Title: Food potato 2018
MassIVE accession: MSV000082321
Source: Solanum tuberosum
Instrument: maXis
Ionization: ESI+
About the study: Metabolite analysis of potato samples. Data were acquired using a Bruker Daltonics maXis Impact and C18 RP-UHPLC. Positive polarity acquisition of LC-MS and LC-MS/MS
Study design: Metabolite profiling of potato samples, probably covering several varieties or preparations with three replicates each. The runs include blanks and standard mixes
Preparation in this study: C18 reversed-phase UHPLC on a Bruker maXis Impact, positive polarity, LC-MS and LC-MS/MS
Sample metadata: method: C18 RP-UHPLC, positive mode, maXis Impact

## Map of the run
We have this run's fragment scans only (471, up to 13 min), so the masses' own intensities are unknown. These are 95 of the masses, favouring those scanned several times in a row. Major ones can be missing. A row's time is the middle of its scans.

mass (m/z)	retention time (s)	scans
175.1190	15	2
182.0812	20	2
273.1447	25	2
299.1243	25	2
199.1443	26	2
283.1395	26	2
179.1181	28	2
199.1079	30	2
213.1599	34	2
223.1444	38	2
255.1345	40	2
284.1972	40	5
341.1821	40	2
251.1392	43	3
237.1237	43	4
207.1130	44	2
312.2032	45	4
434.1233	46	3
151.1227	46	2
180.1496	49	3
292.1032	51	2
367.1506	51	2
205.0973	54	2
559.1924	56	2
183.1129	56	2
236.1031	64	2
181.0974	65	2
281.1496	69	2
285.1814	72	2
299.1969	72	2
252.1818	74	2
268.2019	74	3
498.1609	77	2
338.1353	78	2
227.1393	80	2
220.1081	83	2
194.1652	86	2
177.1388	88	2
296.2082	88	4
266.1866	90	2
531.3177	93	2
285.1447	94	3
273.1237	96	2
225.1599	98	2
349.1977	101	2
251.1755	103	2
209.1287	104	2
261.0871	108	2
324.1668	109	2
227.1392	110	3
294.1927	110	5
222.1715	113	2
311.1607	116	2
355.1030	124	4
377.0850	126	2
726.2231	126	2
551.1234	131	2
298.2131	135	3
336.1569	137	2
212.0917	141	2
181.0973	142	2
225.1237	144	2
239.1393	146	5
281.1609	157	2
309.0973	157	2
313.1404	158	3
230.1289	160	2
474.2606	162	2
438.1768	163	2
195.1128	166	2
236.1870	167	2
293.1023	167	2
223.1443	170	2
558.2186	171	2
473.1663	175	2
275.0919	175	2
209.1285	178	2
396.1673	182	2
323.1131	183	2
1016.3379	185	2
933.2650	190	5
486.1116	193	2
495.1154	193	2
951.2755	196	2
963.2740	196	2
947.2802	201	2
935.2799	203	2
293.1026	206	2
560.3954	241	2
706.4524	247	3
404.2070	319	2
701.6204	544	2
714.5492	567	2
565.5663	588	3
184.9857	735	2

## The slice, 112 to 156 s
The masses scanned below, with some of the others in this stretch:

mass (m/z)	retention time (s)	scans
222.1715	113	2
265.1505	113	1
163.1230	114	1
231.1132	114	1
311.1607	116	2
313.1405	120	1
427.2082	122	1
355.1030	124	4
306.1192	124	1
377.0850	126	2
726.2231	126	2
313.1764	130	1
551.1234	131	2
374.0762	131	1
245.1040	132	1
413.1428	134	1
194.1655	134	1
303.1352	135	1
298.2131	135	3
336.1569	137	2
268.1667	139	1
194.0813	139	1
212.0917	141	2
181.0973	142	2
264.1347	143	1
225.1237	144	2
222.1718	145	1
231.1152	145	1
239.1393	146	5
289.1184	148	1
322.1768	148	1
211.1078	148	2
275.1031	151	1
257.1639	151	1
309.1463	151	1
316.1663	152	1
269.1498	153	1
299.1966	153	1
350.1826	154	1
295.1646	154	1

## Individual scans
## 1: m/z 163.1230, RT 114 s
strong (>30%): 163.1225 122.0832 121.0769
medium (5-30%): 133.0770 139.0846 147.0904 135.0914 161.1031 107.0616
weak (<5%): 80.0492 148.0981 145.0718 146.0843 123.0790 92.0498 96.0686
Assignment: The ion is C10H15N2+. May be an in-source fragment.
Assigned peaks:
  m/z 163.1225 C10H15N2+ (precursor)
  m/z 135.0914 C8H11N2+
  m/z 133.0770 C8H9N2+
  m/z 122.0832 C7H10N2+•
  m/z 121.0769 C7H9N2+
  m/z 92.0498 C6H6N+
  m/z 80.0492 C5H6N+

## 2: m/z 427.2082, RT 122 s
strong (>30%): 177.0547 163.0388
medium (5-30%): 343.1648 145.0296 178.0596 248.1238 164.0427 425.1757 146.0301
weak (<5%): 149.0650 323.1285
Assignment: Ion C20H31N2O8+, likely [M+H]+ of C20H30N2O8; structure open. Class: Cinnamic acids and derivatives.
Possible structures for C20H30N2O8 [M+H]+ (probability):
  0.21 COc1cc(C=CC(=O)NCCCCNCC(=O)C(O)C(O)C(O)CO)ccc1O (in silico)
  0.79 not listed
Assigned peaks:
  m/z 343.1648 C19H23N2O4+
  m/z 177.0547 C10H9O3+
  m/z 163.0388 C9H7O3+

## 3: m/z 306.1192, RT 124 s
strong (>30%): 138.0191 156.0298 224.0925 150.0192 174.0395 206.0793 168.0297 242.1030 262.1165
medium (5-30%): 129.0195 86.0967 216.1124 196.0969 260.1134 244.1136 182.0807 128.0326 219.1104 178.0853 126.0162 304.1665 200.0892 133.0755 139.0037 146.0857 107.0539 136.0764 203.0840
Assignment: Ion C12H20NO8+, likely [M+H]+ of C12H19NO8; structure open. Class: Carboxylic acids and derivatives.
Possible structures for C12H19NO8 [M+H]+ (probability):
  0.06 CC(C)CC(NC(=O)C(O)(CC(=O)O)CC(=O)O)C(=O)O (in silico)
  0.04 CCC(C)C(NC(=O)C(O)(CC(=O)O)CC(=O)O)C(=O)O (in silico)
  0.90 not listed
Assigned peaks:
  m/z 260.1134 C11H18NO6+
  m/z 242.1030 C11H16NO5+
  m/z 224.0925 C11H14NO4+
  m/z 196.0969 C10H14NO3+
  m/z 182.0807 C9H12NO3+
  m/z 178.0853 C10H12NO2+
  m/z 174.0395 C6H8NO5+
  m/z 168.0297 C7H6NO4+
  m/z 156.0298 C6H6NO4+
  m/z 150.0192 C7H4NO3+
  m/z 138.0191 C6H4NO3+
  m/z 136.0764 C8H10NO+
  m/z 86.0967 C5H12N+

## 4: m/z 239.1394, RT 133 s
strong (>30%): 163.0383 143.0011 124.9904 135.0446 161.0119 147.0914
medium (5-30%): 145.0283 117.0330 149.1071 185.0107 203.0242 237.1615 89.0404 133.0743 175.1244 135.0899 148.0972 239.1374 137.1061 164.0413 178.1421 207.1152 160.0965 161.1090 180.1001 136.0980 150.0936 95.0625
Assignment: Likely calcium adduct ion: CaC6H23N4O3+.

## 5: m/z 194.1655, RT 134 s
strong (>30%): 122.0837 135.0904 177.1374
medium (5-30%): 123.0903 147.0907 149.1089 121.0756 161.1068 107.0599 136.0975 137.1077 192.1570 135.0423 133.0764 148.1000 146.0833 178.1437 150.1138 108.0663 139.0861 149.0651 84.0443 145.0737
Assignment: Ion formula probably C11H20N3+. The call may need more than this one scan.

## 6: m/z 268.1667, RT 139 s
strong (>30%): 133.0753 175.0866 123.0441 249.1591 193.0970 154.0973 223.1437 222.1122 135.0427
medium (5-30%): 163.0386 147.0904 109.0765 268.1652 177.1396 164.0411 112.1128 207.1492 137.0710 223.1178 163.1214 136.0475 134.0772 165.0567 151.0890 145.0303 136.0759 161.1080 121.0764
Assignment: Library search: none. Formula: undetermined. Fragments with one fitting formula: 161.1080 C10H13N2+, 154.0973 C7H12N3O+, 137.0710 C7H9N2O+, 136.0759 C8H10NO+, 123.0441 C7H7O2+, 121.0764 C7H9N2+, 112.1128 C7H14N+, 109.0765 C6H9N2+.

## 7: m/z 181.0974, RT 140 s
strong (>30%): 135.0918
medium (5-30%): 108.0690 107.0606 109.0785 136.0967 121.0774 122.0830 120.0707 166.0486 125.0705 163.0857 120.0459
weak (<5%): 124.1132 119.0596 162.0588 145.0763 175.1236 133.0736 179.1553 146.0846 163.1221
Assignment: The ion is C9H13N2O2+. This scan alone may not settle the call.
Assigned peaks:
  m/z 163.0857 C9H11N2O+
  m/z 145.0763 C9H9N2+
  m/z 135.0918 C8H11N2+
  m/z 125.0705 C6H9N2O+
  m/z 122.0830 C7H10N2+•
  m/z 119.0596 C7H7N2+
  m/z 108.0690 C6H8N2+•
  m/z 107.0606 C6H7N2+

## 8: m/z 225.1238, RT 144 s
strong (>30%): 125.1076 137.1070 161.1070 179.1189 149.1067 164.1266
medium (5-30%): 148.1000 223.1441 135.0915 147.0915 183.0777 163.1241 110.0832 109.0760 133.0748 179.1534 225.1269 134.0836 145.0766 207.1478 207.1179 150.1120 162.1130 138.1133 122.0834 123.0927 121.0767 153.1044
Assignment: Ion C11H17N2O3+, likely [M+H]+ of C11H16N2O3; structure open.
Assigned peaks:
  m/z 161.1070 C10H13N2+
  m/z 149.1067 C9H13N2+
  m/z 148.1000 C9H12N2+•
  m/z 147.0915 C9H11N2+
  m/z 145.0766 C9H9N2+
  m/z 137.1070 C8H13N2+
  m/z 135.0915 C8H11N2+
  m/z 134.0836 C8H10N2+•
  m/z 125.1076 C7H13N2+
  m/z 121.0767 C7H9N2+
  m/z 109.0760 C6H9N2+

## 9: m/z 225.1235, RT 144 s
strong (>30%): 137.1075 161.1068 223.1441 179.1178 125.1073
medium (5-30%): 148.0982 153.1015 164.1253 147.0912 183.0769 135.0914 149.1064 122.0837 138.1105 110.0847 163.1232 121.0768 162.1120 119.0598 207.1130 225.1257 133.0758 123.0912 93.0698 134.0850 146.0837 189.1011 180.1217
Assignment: Ion C11H17N2O3+, likely [M+H]+ of C11H16N2O3; structure open.
Assigned peaks:
  m/z 225.1257 C11H17N2O3+ (precursor)
  m/z 207.1130 C11H15N2O2+
  m/z 183.0769 C8H11N2O3+
  m/z 179.1178 C10H15N2O+
  m/z 163.1232 C10H15N2+
  m/z 161.1068 C10H13N2+
  m/z 153.1015 C8H13N2O+
  m/z 149.1064 C9H13N2+
  m/z 147.0912 C9H11N2+
  m/z 137.1075 C8H13N2+
  m/z 135.0914 C8H11N2+
  m/z 133.0758 C8H9N2+
  m/z 125.1073 C7H13N2+
  m/z 123.0912 C7H11N2+
  m/z 122.0837 C7H10N2+•
  m/z 121.0768 C7H9N2+
  m/z 119.0598 C7H7N2+
  m/z 93.0698 C7H9+

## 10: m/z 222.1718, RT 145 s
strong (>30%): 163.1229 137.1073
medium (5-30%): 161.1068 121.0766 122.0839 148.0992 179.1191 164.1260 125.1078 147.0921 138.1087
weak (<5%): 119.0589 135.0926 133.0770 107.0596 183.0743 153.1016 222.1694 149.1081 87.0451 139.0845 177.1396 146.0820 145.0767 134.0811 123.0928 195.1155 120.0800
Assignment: Ion C11H20N5+, likely [M+H]+ of C11H19N5; structure open.
Assigned peaks:
  m/z 222.1694 C11H20N5+ (precursor)
  m/z 163.1229 C10H15N2+
  m/z 161.1068 C10H13N2+
  m/z 147.0921 C9H11N2+
  m/z 137.1073 C8H13N2+
  m/z 135.0926 C8H11N2+
  m/z 133.0770 C8H9N2+
  m/z 125.1078 C7H13N2+
  m/z 122.0839 C7H10N2+•
  m/z 121.0766 C7H9N2+

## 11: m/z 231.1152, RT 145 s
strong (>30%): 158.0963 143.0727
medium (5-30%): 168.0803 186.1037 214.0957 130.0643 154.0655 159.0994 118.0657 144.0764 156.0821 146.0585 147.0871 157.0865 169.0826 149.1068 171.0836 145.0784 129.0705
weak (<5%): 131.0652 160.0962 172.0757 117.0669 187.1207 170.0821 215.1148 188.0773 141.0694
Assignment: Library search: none. Formula: undetermined. Mass differences fit C2H5NO2 to 156.0821. Fragments with one fitting formula: 129.0705 C10H9+, 118.0657 C8H8N+.

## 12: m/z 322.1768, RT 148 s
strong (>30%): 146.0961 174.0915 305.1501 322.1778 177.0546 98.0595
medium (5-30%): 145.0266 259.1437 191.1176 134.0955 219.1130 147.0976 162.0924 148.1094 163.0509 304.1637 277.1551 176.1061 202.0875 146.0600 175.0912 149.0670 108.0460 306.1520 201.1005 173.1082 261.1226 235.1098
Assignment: Ion C16H24N3O4+, likely [M+H]+ of C16H23N3O4; structure open.
Assigned peaks:
  m/z 322.1778 C16H24N3O4+ (precursor)
  m/z 305.1501 C16H21N2O4+
  m/z 277.1551 C15H21N2O3+
  m/z 261.1226 C14H17N2O3+
  m/z 259.1437 C15H19N2O2+
  m/z 219.1130 C12H15N2O2+
  m/z 191.1176 C11H15N2O+
  m/z 177.0546 C10H9O3+
  m/z 176.1061 C11H14NO+
  m/z 174.0915 C11H12NO+
  m/z 173.1082 C11H13N2+
  m/z 163.0509 C8H7N2O2+
  m/z 146.0961 C10H12N+
  m/z 146.0600 C9H8NO+
  m/z 134.0955 C9H12N+
  m/z 98.0595 C5H8NO+

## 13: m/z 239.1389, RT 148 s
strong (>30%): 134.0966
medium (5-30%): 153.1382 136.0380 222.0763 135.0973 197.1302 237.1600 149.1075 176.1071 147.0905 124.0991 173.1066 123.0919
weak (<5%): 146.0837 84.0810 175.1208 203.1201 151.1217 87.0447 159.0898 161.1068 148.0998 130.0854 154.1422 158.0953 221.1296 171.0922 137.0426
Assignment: Ion formula probably C12H19N2O3+.
Assigned peaks:
  m/z 176.1071 C11H14NO+
  m/z 173.1066 C11H13N2+
  m/z 153.1382 C9H17N2+
  m/z 149.1075 C9H13N2+
  m/z 134.0966 C9H12N+
  m/z 123.0919 C7H11N2+
  m/z 87.0447 C4H7O2+
  m/z 84.0810 C5H10N+

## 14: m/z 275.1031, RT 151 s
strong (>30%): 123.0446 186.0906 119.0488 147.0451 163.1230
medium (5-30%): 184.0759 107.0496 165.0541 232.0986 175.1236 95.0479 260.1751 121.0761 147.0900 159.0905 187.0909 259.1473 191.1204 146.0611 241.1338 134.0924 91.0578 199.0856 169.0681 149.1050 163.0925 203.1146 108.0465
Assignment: Ion formula probably C14H15N2O4+.
Assigned peaks:
  m/z 186.0906 C12H12NO+
  m/z 184.0759 C12H10NO+
  m/z 175.1236 C11H15N2+
  m/z 165.0541 C9H9O3+
  m/z 123.0446 C7H7O2+
  m/z 121.0761 C7H9N2+
  m/z 119.0488 C8H7O+
  m/z 107.0496 C7H7O+

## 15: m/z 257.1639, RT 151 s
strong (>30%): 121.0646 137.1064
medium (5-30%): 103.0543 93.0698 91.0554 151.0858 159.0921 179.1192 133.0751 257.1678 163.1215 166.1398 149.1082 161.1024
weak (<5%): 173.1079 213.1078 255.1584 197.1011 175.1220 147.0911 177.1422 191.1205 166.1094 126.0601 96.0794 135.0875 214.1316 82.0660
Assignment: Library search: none. Formula: undetermined. Fragments with one fitting formula: 159.0921 C10H11N2+, 121.0646 C8H9O+, 103.0543 C8H7+, 93.0698 C7H9+.

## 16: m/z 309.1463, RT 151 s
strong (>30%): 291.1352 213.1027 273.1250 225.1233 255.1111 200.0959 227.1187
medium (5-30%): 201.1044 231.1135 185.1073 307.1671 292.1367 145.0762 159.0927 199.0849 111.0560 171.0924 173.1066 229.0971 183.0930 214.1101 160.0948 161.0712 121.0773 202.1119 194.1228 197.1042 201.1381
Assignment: Ion formula probably C15H21N2O5+. This scan alone may not settle the call.
Assigned peaks:
  m/z 291.1352 C15H19N2O4+
  m/z 255.1111 C12H17NO5+•
  m/z 231.1135 C13H15N2O2+
  m/z 229.0971 C13H13N2O2+
  m/z 227.1187 C14H15N2O+
  m/z 225.1233 C11H17N2O3+
  m/z 214.1101 C13H14N2O+•
  m/z 213.1027 C13H13N2O+
  m/z 201.1381 C13H17N2+
  m/z 197.1042 C10H15NO3+•
  m/z 185.1073 C12H13N2+
  m/z 173.1066 C11H13N2+
  m/z 171.0924 C11H11N2+
  m/z 161.0712 C9H9N2O+
  m/z 145.0762 C9H9N2+
  m/z 111.0560 C5H7N2O+

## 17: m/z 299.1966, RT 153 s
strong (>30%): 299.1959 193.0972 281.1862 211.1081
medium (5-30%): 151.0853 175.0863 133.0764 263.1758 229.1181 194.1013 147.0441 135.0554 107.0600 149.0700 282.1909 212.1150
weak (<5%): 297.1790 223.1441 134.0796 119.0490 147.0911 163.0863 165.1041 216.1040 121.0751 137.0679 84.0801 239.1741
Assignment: Ion formula probably C15H27N2O4+.
Assigned peaks:
  m/z 299.1959 C15H27N2O4+ (precursor)
  m/z 281.1862 C15H25N2O3+
  m/z 263.1758 C15H23N2O2+
  m/z 229.1181 C10H17N2O4+
  m/z 223.1441 C12H19N2O2+
  m/z 211.1081 C10H15N2O3+
  m/z 163.0863 C9H11N2O+
  m/z 149.0700 C8H9N2O+
  m/z 147.0911 C9H11N2+
  m/z 147.0441 C9H7O2+
  m/z 135.0554 C7H7N2O+
  m/z 133.0764 C8H9N2+
  m/z 119.0490 C8H7O+
  m/z 107.0600 C6H7N2+

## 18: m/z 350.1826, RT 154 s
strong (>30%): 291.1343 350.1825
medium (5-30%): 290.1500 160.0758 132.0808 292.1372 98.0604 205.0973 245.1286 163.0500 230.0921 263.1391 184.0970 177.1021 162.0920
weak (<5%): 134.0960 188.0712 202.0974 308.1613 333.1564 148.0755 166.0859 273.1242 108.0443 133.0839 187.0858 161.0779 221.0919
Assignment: Ion C16H24N5O4+, likely [M+H]+ of C16H23N5O4; structure open.
Assigned peaks:
  m/z 350.1825 C16H24N5O4+ (precursor)
  m/z 291.1343 C15H19N2O4+
  m/z 290.1500 C15H20N3O3+
  m/z 263.1391 C14H19N2O3+
  m/z 245.1286 C14H17N2O2+
  m/z 230.0921 C12H12N3O2+
  m/z 205.0973 C11H13N2O2+
  m/z 202.0974 C11H12N3O+
  m/z 188.0712 C11H10NO2+
  m/z 184.0970 C9H14NO3+
  m/z 177.1021 C10H13N2O+
  m/z 163.0500 C8H7N2O2+
  m/z 162.0920 C10H12NO+
  m/z 160.0758 C10H10NO+
  m/z 134.0960 C9H12N+
  m/z 132.0808 C9H10N+
  m/z 98.0604 C5H8NO+

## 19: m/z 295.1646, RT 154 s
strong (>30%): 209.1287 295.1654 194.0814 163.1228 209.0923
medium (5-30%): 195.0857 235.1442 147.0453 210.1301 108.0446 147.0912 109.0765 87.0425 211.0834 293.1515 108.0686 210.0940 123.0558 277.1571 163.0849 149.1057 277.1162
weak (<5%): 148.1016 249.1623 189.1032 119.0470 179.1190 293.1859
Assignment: Ion formula probably C15H23N2O4+.
Assigned peaks:
  m/z 295.1654 C15H23N2O4+ (precursor)
  m/z 235.1442 C13H19N2O2+
  m/z 209.1287 C11H17N2O2+
  m/z 209.0923 C10H13N2O3+
  m/z 194.0814 C10H12NO3+
  m/z 189.1032 C11H13N2O+
  m/z 163.1228 C10H15N2+
  m/z 147.0912 C9H11N2+
  m/z 123.0558 C6H7N2O+
  m/z 109.0765 C6H9N2+
  m/z 108.0446 C6H6NO+

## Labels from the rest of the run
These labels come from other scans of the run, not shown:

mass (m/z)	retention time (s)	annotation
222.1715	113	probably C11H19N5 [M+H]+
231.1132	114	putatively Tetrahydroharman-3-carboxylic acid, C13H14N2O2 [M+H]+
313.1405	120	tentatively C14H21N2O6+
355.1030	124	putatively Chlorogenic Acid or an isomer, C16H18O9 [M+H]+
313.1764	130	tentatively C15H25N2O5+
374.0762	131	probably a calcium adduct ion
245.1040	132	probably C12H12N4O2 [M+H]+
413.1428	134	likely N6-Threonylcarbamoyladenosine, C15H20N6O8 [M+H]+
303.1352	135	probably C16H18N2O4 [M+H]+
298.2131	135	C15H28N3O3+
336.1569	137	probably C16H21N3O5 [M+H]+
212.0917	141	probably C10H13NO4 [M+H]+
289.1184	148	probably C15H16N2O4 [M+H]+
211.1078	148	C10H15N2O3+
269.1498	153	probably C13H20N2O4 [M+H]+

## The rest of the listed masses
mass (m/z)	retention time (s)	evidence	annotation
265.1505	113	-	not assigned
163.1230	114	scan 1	probably C10H15N2+
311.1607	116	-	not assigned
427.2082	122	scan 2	probably C20H30N2O8 [M+H]+
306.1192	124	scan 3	probably C12H19NO8 [M+H]+
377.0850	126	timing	probably [M+Na]+ of the molecule that gives 355.1030 (putatively Chlorogenic Acid or an isomer)
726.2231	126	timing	probably [2M+NH4]+ of the molecule that gives 355.1030 (putatively Chlorogenic Acid or an isomer)
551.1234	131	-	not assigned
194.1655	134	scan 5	tentatively C11H20N3+
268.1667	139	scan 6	not assigned
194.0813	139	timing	probably [M+H-H2O]+ of the molecule that gives 212.0917 (C10H13NO4)
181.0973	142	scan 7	probably C9H13N2O2+
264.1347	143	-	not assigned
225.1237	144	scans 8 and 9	probably C11H16N2O3 [M+H]+
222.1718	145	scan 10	probably C11H19N5 [M+H]+
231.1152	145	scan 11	not assigned
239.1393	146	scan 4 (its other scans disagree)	probably a calcium adduct ion
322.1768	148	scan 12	probably C16H23N3O4 [M+H]+
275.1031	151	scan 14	tentatively C14H15N2O4+
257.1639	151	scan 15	not assigned
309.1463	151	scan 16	tentatively C15H21N2O5+
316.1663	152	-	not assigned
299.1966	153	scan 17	tentatively C15H27N2O4+
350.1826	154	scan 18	probably C16H23N5O4 [M+H]+
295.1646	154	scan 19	tentatively C15H23N2O4+

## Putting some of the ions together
- At 124 s, 3 masses probably come from one molecule, putatively Chlorogenic Acid or an isomer (C16H18O9): 355.1030 [M+H]+, 377.0850 [M+Na]+ and 726.2231 [2M+NH4]+.
- At 141 s, 2 masses probably come from one molecule, C10H13NO4: 212.0917 [M+H]+ and 194.0813 [M+H-H2O]+.